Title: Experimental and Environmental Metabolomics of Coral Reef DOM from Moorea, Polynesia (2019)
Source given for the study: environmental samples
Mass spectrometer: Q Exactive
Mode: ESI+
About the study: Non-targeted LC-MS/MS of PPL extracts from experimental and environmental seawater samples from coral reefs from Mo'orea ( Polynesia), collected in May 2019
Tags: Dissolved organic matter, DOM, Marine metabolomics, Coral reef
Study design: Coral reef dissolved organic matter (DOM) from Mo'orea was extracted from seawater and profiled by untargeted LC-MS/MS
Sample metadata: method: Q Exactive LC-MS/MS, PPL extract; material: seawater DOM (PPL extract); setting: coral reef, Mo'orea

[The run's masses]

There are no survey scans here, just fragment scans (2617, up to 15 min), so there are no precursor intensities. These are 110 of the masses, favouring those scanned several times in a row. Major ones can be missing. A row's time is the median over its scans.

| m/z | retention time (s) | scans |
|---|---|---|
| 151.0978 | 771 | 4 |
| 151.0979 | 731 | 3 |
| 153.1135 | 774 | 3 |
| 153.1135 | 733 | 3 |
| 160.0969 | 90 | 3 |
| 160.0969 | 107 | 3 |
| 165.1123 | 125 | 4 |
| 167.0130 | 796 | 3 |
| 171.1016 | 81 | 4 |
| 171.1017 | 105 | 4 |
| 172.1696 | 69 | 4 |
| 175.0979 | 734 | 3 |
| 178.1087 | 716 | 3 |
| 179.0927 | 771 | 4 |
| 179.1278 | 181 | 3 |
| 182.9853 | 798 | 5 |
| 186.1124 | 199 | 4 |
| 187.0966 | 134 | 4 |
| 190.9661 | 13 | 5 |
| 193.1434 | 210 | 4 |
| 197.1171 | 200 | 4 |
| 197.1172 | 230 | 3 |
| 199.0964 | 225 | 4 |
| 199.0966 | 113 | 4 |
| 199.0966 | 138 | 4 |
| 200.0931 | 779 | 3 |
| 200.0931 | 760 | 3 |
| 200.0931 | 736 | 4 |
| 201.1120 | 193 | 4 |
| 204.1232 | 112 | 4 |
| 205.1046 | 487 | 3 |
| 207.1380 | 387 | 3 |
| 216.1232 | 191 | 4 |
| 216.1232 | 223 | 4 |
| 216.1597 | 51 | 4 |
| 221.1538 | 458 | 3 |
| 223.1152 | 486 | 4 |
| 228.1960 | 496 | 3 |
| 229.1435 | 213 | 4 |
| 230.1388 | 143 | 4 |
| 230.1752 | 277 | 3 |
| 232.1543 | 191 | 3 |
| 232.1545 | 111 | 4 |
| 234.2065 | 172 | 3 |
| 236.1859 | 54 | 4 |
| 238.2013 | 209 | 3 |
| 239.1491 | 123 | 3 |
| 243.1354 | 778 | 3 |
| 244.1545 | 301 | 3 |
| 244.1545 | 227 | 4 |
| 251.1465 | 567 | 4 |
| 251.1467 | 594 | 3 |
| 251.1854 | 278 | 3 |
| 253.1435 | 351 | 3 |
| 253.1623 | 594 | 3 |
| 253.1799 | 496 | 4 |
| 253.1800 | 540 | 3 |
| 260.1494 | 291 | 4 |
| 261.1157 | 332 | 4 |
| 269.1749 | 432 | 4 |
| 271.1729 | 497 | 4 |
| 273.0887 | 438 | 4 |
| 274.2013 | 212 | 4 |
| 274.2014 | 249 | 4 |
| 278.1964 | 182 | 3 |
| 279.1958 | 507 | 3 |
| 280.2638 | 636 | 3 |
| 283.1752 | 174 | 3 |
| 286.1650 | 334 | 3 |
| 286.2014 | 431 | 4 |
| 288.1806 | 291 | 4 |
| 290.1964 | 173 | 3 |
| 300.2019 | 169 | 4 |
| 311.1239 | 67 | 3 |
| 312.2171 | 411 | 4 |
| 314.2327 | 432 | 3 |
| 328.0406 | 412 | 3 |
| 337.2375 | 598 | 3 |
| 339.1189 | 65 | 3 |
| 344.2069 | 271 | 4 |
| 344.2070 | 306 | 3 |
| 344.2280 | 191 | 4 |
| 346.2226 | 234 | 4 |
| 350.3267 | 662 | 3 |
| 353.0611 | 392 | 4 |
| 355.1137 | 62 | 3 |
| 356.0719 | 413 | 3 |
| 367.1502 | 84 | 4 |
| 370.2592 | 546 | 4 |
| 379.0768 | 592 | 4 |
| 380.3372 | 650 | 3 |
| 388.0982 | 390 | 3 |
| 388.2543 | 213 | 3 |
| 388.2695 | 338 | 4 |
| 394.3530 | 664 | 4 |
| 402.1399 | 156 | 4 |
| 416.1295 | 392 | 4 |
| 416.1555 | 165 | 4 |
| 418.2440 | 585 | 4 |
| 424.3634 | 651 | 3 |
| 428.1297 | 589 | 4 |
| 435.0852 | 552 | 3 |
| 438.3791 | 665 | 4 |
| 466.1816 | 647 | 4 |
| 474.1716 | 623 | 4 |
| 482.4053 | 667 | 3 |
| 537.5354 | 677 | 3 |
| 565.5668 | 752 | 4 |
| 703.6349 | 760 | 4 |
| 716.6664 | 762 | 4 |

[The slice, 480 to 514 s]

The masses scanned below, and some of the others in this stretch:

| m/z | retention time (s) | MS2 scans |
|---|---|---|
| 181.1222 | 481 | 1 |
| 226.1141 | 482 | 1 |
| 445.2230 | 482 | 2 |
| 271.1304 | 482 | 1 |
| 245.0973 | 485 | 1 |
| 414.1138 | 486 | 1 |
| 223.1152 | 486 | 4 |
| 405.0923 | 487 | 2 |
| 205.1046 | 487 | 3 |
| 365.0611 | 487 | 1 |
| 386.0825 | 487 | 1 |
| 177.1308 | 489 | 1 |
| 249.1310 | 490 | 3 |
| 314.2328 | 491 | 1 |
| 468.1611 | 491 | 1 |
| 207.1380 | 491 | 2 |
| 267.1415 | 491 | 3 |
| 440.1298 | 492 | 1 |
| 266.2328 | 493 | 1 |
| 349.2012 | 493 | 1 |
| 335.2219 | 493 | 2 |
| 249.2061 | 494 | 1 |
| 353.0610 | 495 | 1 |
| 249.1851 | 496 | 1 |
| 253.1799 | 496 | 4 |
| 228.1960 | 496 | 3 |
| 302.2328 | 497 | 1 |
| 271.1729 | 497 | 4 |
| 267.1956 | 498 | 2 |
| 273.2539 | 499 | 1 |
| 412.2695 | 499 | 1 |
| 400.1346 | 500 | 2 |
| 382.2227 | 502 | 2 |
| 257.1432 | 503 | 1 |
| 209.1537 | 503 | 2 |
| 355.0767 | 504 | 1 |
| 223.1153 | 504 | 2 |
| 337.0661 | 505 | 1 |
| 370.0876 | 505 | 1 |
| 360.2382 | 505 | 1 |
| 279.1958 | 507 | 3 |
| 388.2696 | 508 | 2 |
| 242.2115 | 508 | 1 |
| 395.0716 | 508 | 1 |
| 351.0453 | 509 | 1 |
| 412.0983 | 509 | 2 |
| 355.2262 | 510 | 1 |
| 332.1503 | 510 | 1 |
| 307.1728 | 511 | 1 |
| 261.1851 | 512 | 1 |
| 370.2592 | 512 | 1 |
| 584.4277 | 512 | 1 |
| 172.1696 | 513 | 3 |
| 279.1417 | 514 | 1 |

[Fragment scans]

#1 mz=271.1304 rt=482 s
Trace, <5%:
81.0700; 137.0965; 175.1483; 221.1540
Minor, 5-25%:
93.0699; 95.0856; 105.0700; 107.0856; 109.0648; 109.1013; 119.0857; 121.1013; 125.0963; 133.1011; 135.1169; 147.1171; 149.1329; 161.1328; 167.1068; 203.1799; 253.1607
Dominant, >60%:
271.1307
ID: Tentative composition C15H20NaO3+. Another ion of the same compound would help confirm this.
Assigned peaks:
- 81.0700 C6H9+ loss of C9H11NaO3
- 93.0699 C7H9+ loss of C8H11NaO3
- 95.0856 C7H11+ loss of C8H9NaO3
- 105.0700 C8H9+ loss of C7H11NaO3
- 107.0856 C8H11+ loss of C7H9NaO3
- 109.0648 C7H9O+ loss of C8H11NaO2
- 109.1013 C8H13+ loss of C7H7NaO3
- 119.0857 C9H11+ loss of C6H9NaO3
- 125.0963 C8H13O+ loss of C7H7NaO2
- 135.1169 C10H15+ loss of C5H5NaO3
- 137.0965 C9H13O+ loss of C6H7NaO2
- 147.1171 C11H15+ loss of C4H5NaO3
- 149.1329 C11H17+ loss of C4H3NaO3
- 161.1328 C12H17+ loss of C3H3NaO3
- 167.1068 C10H15O2+ loss of C5H5NaO
- 175.1483 C13H19+ loss of C2HNaO3
- 271.1307 C15H20NaO3+ (precursor)

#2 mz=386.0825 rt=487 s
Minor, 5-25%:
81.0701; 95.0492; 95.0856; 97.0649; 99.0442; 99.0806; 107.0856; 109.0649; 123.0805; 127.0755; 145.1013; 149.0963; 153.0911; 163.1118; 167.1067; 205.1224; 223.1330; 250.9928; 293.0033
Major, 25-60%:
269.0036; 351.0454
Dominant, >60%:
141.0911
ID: Tentative composition C17H21ClNO5S+.
Assigned peaks:
- 81.0701 C6H9+
- 95.0492 C6H7O+
- 95.0856 C7H11+
- 97.0649 C6H9O+
- 99.0442 C5H7O2+
- 99.0806 C6H11O+
- 107.0856 C8H11+
- 109.0649 C7H9O+
- 127.0755 C7H11O2+
- 141.0911 C8H13O2+
- 145.1013 C11H13+
- 153.0911 C9H13O2+
- 163.1118 C11H15O+
- 167.1067 C10H15O2+
- 205.1224 C13H17O2+ loss of C4H4ClNO3S
- 223.1330 C13H19O3+ loss of C4H2ClNO2S
- 250.9928 C12H8ClO2S+ loss of C5H13NO3
- 269.0036 C12H10ClO3S+ loss of C5H11NO2
- 293.0033 C14H10ClO3S+
- 351.0454 C17H16ClO4S+ loss of H2O + NH3

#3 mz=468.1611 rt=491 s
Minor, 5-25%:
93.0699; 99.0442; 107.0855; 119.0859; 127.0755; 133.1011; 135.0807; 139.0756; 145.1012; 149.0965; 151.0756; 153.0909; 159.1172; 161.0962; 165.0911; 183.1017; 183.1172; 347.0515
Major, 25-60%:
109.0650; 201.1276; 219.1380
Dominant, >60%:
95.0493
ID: By mass alone: 165.0911 C10H13O2+, 159.1172 C12H15+, 151.0756 C9H11O2+, 145.1012 C11H13+, 139.0756 C8H11O2+, 135.0807 C9H11O+, 127.0755 C7H11O2+, 119.0859 C9H11+, 109.0650 C7H9O+, 107.0855 C8H11+, 99.0442 C5H7O2+, 95.0493 C6H7O+, 93.0699 C7H9+. Formula: undetermined. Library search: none.

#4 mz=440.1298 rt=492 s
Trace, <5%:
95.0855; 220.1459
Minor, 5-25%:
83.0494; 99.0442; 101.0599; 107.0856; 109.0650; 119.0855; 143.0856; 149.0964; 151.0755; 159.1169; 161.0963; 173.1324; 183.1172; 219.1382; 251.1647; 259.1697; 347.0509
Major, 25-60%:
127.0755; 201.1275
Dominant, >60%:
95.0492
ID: Ranked ion formulas (unconfirmed): C18H22N3O10+, score 0.75; C14H28NNaO11P+, score 0.13. If right, neutral C18H21N3O10, [M+H]+. Assuming C18H22N3O10+: fragment formulas: 347.0509 C15H11N2O8+, 219.1382 C14H19O2+, 201.1275 C14H17O+, 183.1172 C14H15+, 173.1324 C13H17+, 161.0963 C11H13O+, 159.1169 C12H15+, 151.0755 C9H11O2+, 143.0856 C11H11+, 127.0755 C7H11O2+, 119.0855 C9H11+, 109.0650 C7H9O+, 107.0856 C8H11+, 101.0599 C5H9O2+, 99.0442 C5H7O2+, 95.0855 C7H11+, 95.0492 C6H7O+, 83.0494 C5H7O+. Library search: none.

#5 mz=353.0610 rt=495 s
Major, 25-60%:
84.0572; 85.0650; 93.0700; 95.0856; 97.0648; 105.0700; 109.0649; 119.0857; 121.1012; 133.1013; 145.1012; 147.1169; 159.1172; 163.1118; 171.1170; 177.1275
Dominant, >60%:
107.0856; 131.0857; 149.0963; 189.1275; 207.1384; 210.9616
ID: By mass alone: 147.1169 C11H15+, 145.1012 C11H13+, 131.0857 C10H11+, 119.0857 C9H11+, 109.0649 C7H9O+, 107.0856 C8H11+, 105.0700 C8H9+, 97.0648 C6H9O+, 95.0856 C7H11+, 93.0700 C7H9+, 85.0650 C5H9O+. Formula: undetermined. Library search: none.

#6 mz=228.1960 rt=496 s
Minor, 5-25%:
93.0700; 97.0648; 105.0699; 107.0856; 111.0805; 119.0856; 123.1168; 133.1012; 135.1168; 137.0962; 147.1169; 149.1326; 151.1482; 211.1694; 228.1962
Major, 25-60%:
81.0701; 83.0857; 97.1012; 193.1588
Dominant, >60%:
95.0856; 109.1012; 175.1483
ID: Ion formula C13H26NO2+; adduct and structure open. Likely class: Fatty Acyls.
Assigned peaks:
- 81.0701 C6H9+ loss of C7H17NO2
- 83.0857 C6H11+ loss of C7H15NO2
- 93.0700 C7H9+
- 95.0856 C7H11+ loss of C6H15NO2
- 97.0648 C6H9O+ loss of C7H17NO
- 97.1012 C7H13+ loss of C6H13NO2
- 105.0699 C8H9+
- 107.0856 C8H11+
- 109.1012 C8H13+ loss of C5H13NO2
- 111.0805 C7H11O+ loss of C6H15NO
- 119.0856 C9H11+
- 123.1168 C9H15+ loss of C4H11NO2
- 135.1168 C10H15+
- 147.1169 C11H15+
- 149.1326 C11H17+
- 151.1482 C11H19+ loss of C2H7NO2
- 175.1483 C13H19+ loss of 2 H2O + NH3
- 193.1588 C13H21O+ loss of H2O + NH3
- 211.1694 C13H23O2+ loss of NH3
- 228.1962 C13H26NO2+ (precursor)

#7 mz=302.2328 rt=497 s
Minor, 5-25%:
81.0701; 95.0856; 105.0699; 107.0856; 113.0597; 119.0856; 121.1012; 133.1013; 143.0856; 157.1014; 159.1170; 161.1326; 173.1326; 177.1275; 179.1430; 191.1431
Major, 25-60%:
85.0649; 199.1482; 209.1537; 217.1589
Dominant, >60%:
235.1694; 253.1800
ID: Ion formula C16H32NO4+; adduct and structure open.
Assigned peaks:
- 81.0701 C6H9+
- 85.0649 C5H9O+
- 95.0856 C7H11+
- 105.0699 C8H9+
- 107.0856 C8H11+
- 113.0597 C6H9O2+ loss of C10H23NO2
- 119.0856 C9H11+
- 143.0856 C11H11+
- 157.1014 C12H13+
- 159.1170 C12H15+
- 161.1326 C12H17+
- 173.1326 C13H17+
- 191.1431 C13H19O+
- 199.1482 C15H19+
- 209.1537 C13H21O2+
- 217.1589 C15H21O+
- 235.1694 C15H23O2+
- 253.1800 C15H25O3+

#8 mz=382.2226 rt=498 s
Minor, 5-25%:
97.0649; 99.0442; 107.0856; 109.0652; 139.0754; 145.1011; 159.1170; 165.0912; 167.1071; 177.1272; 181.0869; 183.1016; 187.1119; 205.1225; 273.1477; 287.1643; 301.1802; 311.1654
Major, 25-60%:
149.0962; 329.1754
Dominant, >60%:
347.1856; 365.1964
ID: C20H32NO6+; most likely C20H28O6 as [M+NH4]+. No structure assigned.
Assigned peaks:
- 97.0649 C6H9O+
- 99.0442 C5H7O2+
- 107.0856 C8H11+
- 109.0652 C7H9O+
- 139.0754 C8H11O2+
- 145.1011 C11H13+
- 159.1170 C12H15+
- 165.0912 C10H13O2+
- 167.1071 C10H15O2+
- 177.1272 C12H17O+
- 181.0869 C10H13O3+
- 183.1016 C10H15O3+ loss of C10H17NO3
- 187.1119 C13H15O+ loss of C7H17NO5
- 205.1225 C13H17O2+ loss of C7H15NO4
- 287.1643 C18H23O3+
- 301.1802 C19H25O3+
- 311.1654 C20H23O3+
- 329.1754 C20H25O4+ loss of 2 H2O + NH3
- 347.1856 C20H27O5+ loss of H2O + NH3
- 365.1964 C20H29O6+ loss of NH3

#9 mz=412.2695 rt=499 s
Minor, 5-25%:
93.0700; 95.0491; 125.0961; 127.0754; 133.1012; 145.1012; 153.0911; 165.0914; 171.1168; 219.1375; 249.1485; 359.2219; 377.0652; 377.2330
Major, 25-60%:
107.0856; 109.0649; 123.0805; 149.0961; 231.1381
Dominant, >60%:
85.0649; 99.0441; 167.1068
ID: C22H38NO6+; most likely C22H34O6 as [M+NH4]+. No structure assigned.
Assigned peaks:
- 85.0649 C5H9O+
- 93.0700 C7H9+
- 95.0491 C6H7O+
- 99.0441 C5H7O2+
- 107.0856 C8H11+
- 109.0649 C7H9O+
- 125.0961 C8H13O+
- 127.0754 C7H11O2+
- 145.1012 C11H13+
- 153.0911 C9H13O2+
- 165.0914 C10H13O2+
- 167.1068 C10H15O2+
- 171.1168 C13H15+
- 219.1375 C14H19O2+ loss of C8H19NO4
- 249.1485 C15H21O3+ loss of C7H17NO3
- 359.2219 C22H31O4+ loss of 2 H2O + NH3
- 377.2330 C22H33O5+ loss of H2O + NH3

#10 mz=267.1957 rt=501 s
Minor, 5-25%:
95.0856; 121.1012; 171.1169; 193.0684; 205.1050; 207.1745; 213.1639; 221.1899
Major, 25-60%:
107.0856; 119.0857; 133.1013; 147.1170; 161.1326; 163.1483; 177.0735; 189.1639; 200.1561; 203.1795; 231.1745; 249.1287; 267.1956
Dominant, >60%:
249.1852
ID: Ion formula C16H27O3+; adduct and structure open.
Assigned peaks:
- 95.0856 C7H11+ loss of C9H16O3
- 107.0856 C8H11+ loss of C8H16O3
- 119.0857 C9H11+ loss of C7H16O3
- 147.1170 C11H15+ loss of C5H12O3
- 161.1326 C12H17+ loss of C4H10O3
- 163.1483 C12H19+ loss of C4H8O3
- 171.1169 C13H15+
- 189.1639 C14H21+ loss of C2H6O3
- 200.1561 C15H20+•
- 203.1795 C15H23+ loss of CH2O2 + H2O
- 207.1745 C14H23O+ loss of C2H4O2
- 213.1639 C16H21+ loss of 3 H2O
- 221.1899 C15H25O+ loss of CH2O2
- 231.1745 C16H23O+ loss of 2 H2O
- 249.1852 C16H25O2+ loss of H2O
- 267.1956 C16H27O3+ (precursor)

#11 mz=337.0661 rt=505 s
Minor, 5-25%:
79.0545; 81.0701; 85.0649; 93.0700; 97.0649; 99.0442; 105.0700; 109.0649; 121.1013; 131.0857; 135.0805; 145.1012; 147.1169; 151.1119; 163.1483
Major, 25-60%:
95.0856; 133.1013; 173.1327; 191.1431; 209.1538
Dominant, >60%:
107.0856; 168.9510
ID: By mass alone: 135.0805 C9H11O+, 131.0857 C10H11+, 109.0649 C7H9O+, 107.0856 C8H11+, 105.0700 C8H9+, 99.0442 C5H7O2+, 97.0649 C6H9O+, 95.0856 C7H11+, 93.0700 C7H9+, 85.0649 C5H9O+, 81.0701 C6H9+, 79.0545 C6H7+. Formula: undetermined. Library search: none.

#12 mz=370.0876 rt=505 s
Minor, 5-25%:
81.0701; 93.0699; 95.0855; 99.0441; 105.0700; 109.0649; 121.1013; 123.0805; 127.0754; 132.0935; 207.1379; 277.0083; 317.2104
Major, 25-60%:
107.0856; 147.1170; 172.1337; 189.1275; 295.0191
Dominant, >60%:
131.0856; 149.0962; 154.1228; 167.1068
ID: By mass alone: 167.1068 C10H15O2+, 154.1228 C9H16NO+, 147.1170 C11H15+, 131.0856 C10H11+, 127.0754 C7H11O2+, 109.0649 C7H9O+, 107.0856 C8H11+, 105.0700 C8H9+, 99.0441 C5H7O2+, 95.0855 C7H11+, 93.0699 C7H9+, 81.0701 C6H9+. Ranked ion formulas (unconfirmed): C17H21ClNO4S+, score 0.15. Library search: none.

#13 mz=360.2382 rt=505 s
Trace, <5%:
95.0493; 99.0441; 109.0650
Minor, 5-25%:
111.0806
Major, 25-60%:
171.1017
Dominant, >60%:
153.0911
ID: Tentative composition C18H34NO6+.
Assigned peaks:
- 111.0806 C7H11O+
- 153.0911 C9H13O2+
- 171.1017 C9H15O3+ loss of C9H19NO3

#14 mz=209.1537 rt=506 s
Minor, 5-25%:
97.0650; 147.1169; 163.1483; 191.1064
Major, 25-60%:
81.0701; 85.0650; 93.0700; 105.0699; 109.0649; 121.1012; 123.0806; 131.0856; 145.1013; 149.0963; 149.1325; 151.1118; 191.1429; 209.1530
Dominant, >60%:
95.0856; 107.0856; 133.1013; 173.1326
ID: Ion formula C13H21O2+; adduct and structure open.
Assigned peaks:
- 81.0701 C6H9+ loss of C7H12O2
- 85.0650 C5H9O+ loss of C8H12O
- 93.0700 C7H9+ loss of C6H12O2
- 95.0856 C7H11+ loss of C6H10O2
- 97.0650 C6H9O+ loss of C7H12O
- 105.0699 C8H9+ loss of C5H12O2
- 107.0856 C8H11+ loss of C5H10O2
- 109.0649 C7H9O+ loss of C6H12O
- 131.0856 C10H11+
- 145.1013 C11H13+
- 147.1169 C11H15+ loss of C2H6O2
- 149.1325 C11H17+ loss of C2H4O2
- 151.1118 C10H15O+ loss of C3H6O
- 163.1483 C12H19+ loss of CH2O2
- 173.1326 C13H17+ loss of 2 H2O
- 191.1429 C13H19O+ loss of H2O
- 209.1530 C13H21O2+ (precursor)

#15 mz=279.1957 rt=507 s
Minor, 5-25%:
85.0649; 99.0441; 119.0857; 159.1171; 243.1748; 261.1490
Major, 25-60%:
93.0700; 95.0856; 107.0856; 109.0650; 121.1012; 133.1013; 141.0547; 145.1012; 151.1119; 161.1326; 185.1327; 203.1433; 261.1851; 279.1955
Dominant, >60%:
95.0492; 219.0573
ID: Ion formula C17H27O3+; adduct and structure open.
Assigned peaks:
- 85.0649 C5H9O+ loss of C12H18O2
- 93.0700 C7H9+ loss of C10H18O3
- 95.0492 C6H7O+ loss of C11H20O2
- 95.0856 C7H11+ loss of C10H16O3
- 99.0441 C5H7O2+ loss of C12H20O
- 107.0856 C8H11+ loss of C9H16O3
- 109.0650 C7H9O+ loss of C10H18O2
- 119.0857 C9H11+ loss of C8H16O3
- 141.0547 C7H9O3+ loss of C10H18
- 145.1012 C11H13+ loss of C6H14O3
- 151.1119 C10H15O+ loss of C7H12O2
- 159.1171 C12H15+ loss of C5H12O3
- 161.1326 C12H17+ loss of C5H10O3
- 185.1327 C14H17+
- 203.1433 C14H19O+ loss of C3H8O2
- 243.1748 C17H23O+ loss of 2 H2O
- 261.1851 C17H25O2+ loss of H2O
- 279.1955 C17H27O3+ (precursor)

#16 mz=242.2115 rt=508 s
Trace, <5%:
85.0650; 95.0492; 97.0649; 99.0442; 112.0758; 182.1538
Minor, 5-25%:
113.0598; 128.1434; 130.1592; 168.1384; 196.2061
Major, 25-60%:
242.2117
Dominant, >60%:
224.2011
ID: C14H28NO2+; most likely C14H27NO2 as [M+H]+. No structure assigned.
Assigned peaks:
- 95.0492 C6H7O+
- 113.0598 C6H9O2+ loss of C8H19N
- 128.1434 C8H18N+ loss of C6H10O2
- 130.1592 C8H20N+ loss of C6H8O2
- 168.1384 C10H18NO+ loss of C4H10O
- 196.2061 C13H26N+ loss of CH2O2
- 224.2011 C14H26NO+ loss of H2O
- 242.2117 C14H28NO2+ (precursor)

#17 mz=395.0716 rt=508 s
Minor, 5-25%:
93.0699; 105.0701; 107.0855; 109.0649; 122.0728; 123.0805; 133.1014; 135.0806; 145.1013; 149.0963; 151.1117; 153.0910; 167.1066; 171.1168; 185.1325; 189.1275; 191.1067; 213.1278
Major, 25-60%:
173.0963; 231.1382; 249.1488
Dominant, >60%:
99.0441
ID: By mass alone: 171.1168 C13H15+, 151.1117 C10H15O+, 145.1013 C11H13+, 135.0806 C9H11O+, 109.0649 C7H9O+, 107.0855 C8H11+, 105.0701 C8H9+, 99.0441 C5H7O2+, 93.0699 C7H9+. Formula: undetermined. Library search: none.

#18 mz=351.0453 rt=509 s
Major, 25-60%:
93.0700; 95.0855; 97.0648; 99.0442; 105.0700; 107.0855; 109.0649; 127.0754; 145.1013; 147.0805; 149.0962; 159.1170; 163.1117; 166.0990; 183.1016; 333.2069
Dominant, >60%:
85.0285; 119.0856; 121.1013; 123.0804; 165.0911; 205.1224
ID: By mass alone: 145.1013 C11H13+, 127.0754 C7H11O2+, 119.0856 C9H11+, 109.0649 C7H9O+, 107.0855 C8H11+, 105.0700 C8H9+, 99.0442 C5H7O2+, 97.0648 C6H9O+, 95.0855 C7H11+, 93.0700 C7H9+, 85.0285 C4H5O2+. Ranked ion formulas (unconfirmed): C17H16ClO4S+, score 0.21. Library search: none.

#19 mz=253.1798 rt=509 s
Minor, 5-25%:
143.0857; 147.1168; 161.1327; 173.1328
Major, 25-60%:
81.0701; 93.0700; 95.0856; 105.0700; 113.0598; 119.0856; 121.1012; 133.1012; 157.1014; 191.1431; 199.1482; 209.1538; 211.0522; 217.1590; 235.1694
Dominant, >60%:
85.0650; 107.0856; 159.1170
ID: C15H25O3+; most likely C15H24O3 as [M+H]+. No structure assigned.
Assigned peaks:
- 81.0701 C6H9+ loss of C9H16O3
- 85.0650 C5H9O+ loss of C10H16O2
- 93.0700 C7H9+ loss of C8H16O3
- 95.0856 C7H11+ loss of C8H14O3
- 105.0700 C8H9+ loss of C7H16O3
- 107.0856 C8H11+ loss of C7H14O3
- 113.0598 C6H9O2+ loss of C9H16O
- 119.0856 C9H11+ loss of C6H14O3
- 147.1168 C11H15+ loss of C4H10O3
- 157.1014 C12H13+
- 159.1170 C12H15+
- 161.1327 C12H17+ loss of C3H8O3
- 173.1328 C13H17+
- 191.1431 C13H19O+ loss of C2H6O2
- 199.1482 C15H19+ loss of 3 H2O
- 209.1538 C13H21O2+ loss of C2H4O
- 217.1590 C15H21O+ loss of 2 H2O
- 235.1694 C15H23O2+ loss of H2O

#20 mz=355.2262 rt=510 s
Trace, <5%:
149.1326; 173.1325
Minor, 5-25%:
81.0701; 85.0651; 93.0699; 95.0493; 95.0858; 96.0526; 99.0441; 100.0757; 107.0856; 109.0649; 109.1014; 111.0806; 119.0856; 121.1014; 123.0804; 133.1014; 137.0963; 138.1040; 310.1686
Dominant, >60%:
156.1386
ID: Precursor loses C2H7N to 310.1686. By mass alone: 156.1386 C9H18NO+, 137.0963 C9H13O+, 119.0856 C9H11+, 111.0806 C7H11O+, 109.1014 C8H13+, 109.0649 C7H9O+, 107.0856 C8H11+, 100.0757 C5H10NO+, 99.0441 C5H7O2+, 95.0858 C7H11+, 95.0493 C6H7O+, 93.0699 C7H9+, 85.0651 C5H9O+, 81.0701 C6H9+. Formula: undetermined. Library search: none.

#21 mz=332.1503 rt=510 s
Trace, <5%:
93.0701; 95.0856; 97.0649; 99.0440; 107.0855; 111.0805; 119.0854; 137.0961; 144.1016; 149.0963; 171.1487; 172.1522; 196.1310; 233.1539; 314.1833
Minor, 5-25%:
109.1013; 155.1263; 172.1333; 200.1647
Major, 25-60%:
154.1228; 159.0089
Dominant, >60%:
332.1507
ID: By mass alone: 154.1228 C9H16NO+, 137.0961 C9H13O+, 119.0854 C9H11+, 111.0805 C7H11O+, 109.1013 C8H13+, 107.0855 C8H11+, 99.0440 C5H7O2+, 97.0649 C6H9O+, 95.0856 C7H11+. Ranked ion formulas (unconfirmed): C13H27NNaO5S+, score 0.10. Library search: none.

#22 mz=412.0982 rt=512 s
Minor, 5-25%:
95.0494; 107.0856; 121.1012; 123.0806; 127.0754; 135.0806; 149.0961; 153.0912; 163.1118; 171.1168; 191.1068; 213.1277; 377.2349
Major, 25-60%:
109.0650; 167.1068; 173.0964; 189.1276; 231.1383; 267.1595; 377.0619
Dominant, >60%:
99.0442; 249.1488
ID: Precursor loses H2O + NH3 to 377.0619. By mass alone: 171.1168 C13H15+, 167.1068 C10H15O2+, 163.1118 C11H15O+, 153.0912 C9H13O2+, 135.0806 C9H11O+, 127.0754 C7H11O2+, 109.0650 C7H9O+, 107.0856 C8H11+, 99.0442 C5H7O2+, 95.0494 C6H7O+. Ranked ion formulas (unconfirmed): C19H23ClNO5S+, score 0.28. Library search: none.

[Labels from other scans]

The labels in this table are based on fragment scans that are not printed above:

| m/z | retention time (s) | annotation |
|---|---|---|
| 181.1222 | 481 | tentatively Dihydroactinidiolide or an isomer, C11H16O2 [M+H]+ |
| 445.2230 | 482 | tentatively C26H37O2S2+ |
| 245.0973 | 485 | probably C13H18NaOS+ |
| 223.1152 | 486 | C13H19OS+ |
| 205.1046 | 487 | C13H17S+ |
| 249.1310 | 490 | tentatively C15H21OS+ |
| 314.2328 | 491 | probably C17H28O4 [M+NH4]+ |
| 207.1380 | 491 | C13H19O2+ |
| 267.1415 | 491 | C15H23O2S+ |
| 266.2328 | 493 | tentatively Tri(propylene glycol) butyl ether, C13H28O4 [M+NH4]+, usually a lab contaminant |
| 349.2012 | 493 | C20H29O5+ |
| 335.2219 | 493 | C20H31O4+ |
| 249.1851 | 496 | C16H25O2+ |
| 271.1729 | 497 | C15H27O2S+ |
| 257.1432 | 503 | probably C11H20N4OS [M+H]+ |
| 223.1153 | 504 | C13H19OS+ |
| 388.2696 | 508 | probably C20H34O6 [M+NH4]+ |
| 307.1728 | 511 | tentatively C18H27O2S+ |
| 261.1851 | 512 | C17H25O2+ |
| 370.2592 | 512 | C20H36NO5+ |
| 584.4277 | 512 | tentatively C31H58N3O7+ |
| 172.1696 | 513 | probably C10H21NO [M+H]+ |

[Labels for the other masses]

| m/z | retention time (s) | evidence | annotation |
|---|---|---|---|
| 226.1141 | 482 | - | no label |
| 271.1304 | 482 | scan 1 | tentatively C15H20NaO3+ |
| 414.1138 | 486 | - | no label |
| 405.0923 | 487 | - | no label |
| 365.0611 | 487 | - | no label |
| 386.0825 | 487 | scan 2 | tentatively C17H21ClNO5S+ |
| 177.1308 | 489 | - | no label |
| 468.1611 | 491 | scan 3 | no label |
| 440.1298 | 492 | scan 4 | no label |
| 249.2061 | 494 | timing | probably [M+H]+ of the molecule that gives 266.2328 (tentatively Tri(propylene glycol) butyl ether), usually a lab contaminant |
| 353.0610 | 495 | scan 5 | no label |
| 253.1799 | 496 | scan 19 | probably C15H24O3 [M+H]+ |
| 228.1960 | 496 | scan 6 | C13H26NO2+ |
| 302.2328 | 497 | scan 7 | C16H32NO4+ |
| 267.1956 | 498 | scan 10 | C16H27O3+ |
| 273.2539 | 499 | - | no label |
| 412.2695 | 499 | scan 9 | probably C22H34O6 [M+NH4]+ |
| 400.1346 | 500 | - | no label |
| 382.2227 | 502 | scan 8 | probably C20H28O6 [M+NH4]+ |
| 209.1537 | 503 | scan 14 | C13H21O2+ |
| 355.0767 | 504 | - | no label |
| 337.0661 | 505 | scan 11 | no label |
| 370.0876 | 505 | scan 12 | no label |
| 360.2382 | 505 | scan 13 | tentatively C18H34NO6+ |
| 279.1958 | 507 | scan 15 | C17H27O3+ |
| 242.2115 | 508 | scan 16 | probably C14H27NO2 [M+H]+ |
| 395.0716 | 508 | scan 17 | no label |
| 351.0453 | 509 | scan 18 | no label |
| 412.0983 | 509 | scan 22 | no label |
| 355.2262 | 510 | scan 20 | no label |
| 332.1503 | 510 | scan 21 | no label |
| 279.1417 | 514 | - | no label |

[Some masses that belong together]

- At 493 s, 2 masses probably come from one molecule, tentatively Tri(propylene glycol) butyl ether (C13H28O4), usually a lab contaminant: 266.2328 [M+NH4]+ and 249.2061 [M+H]+.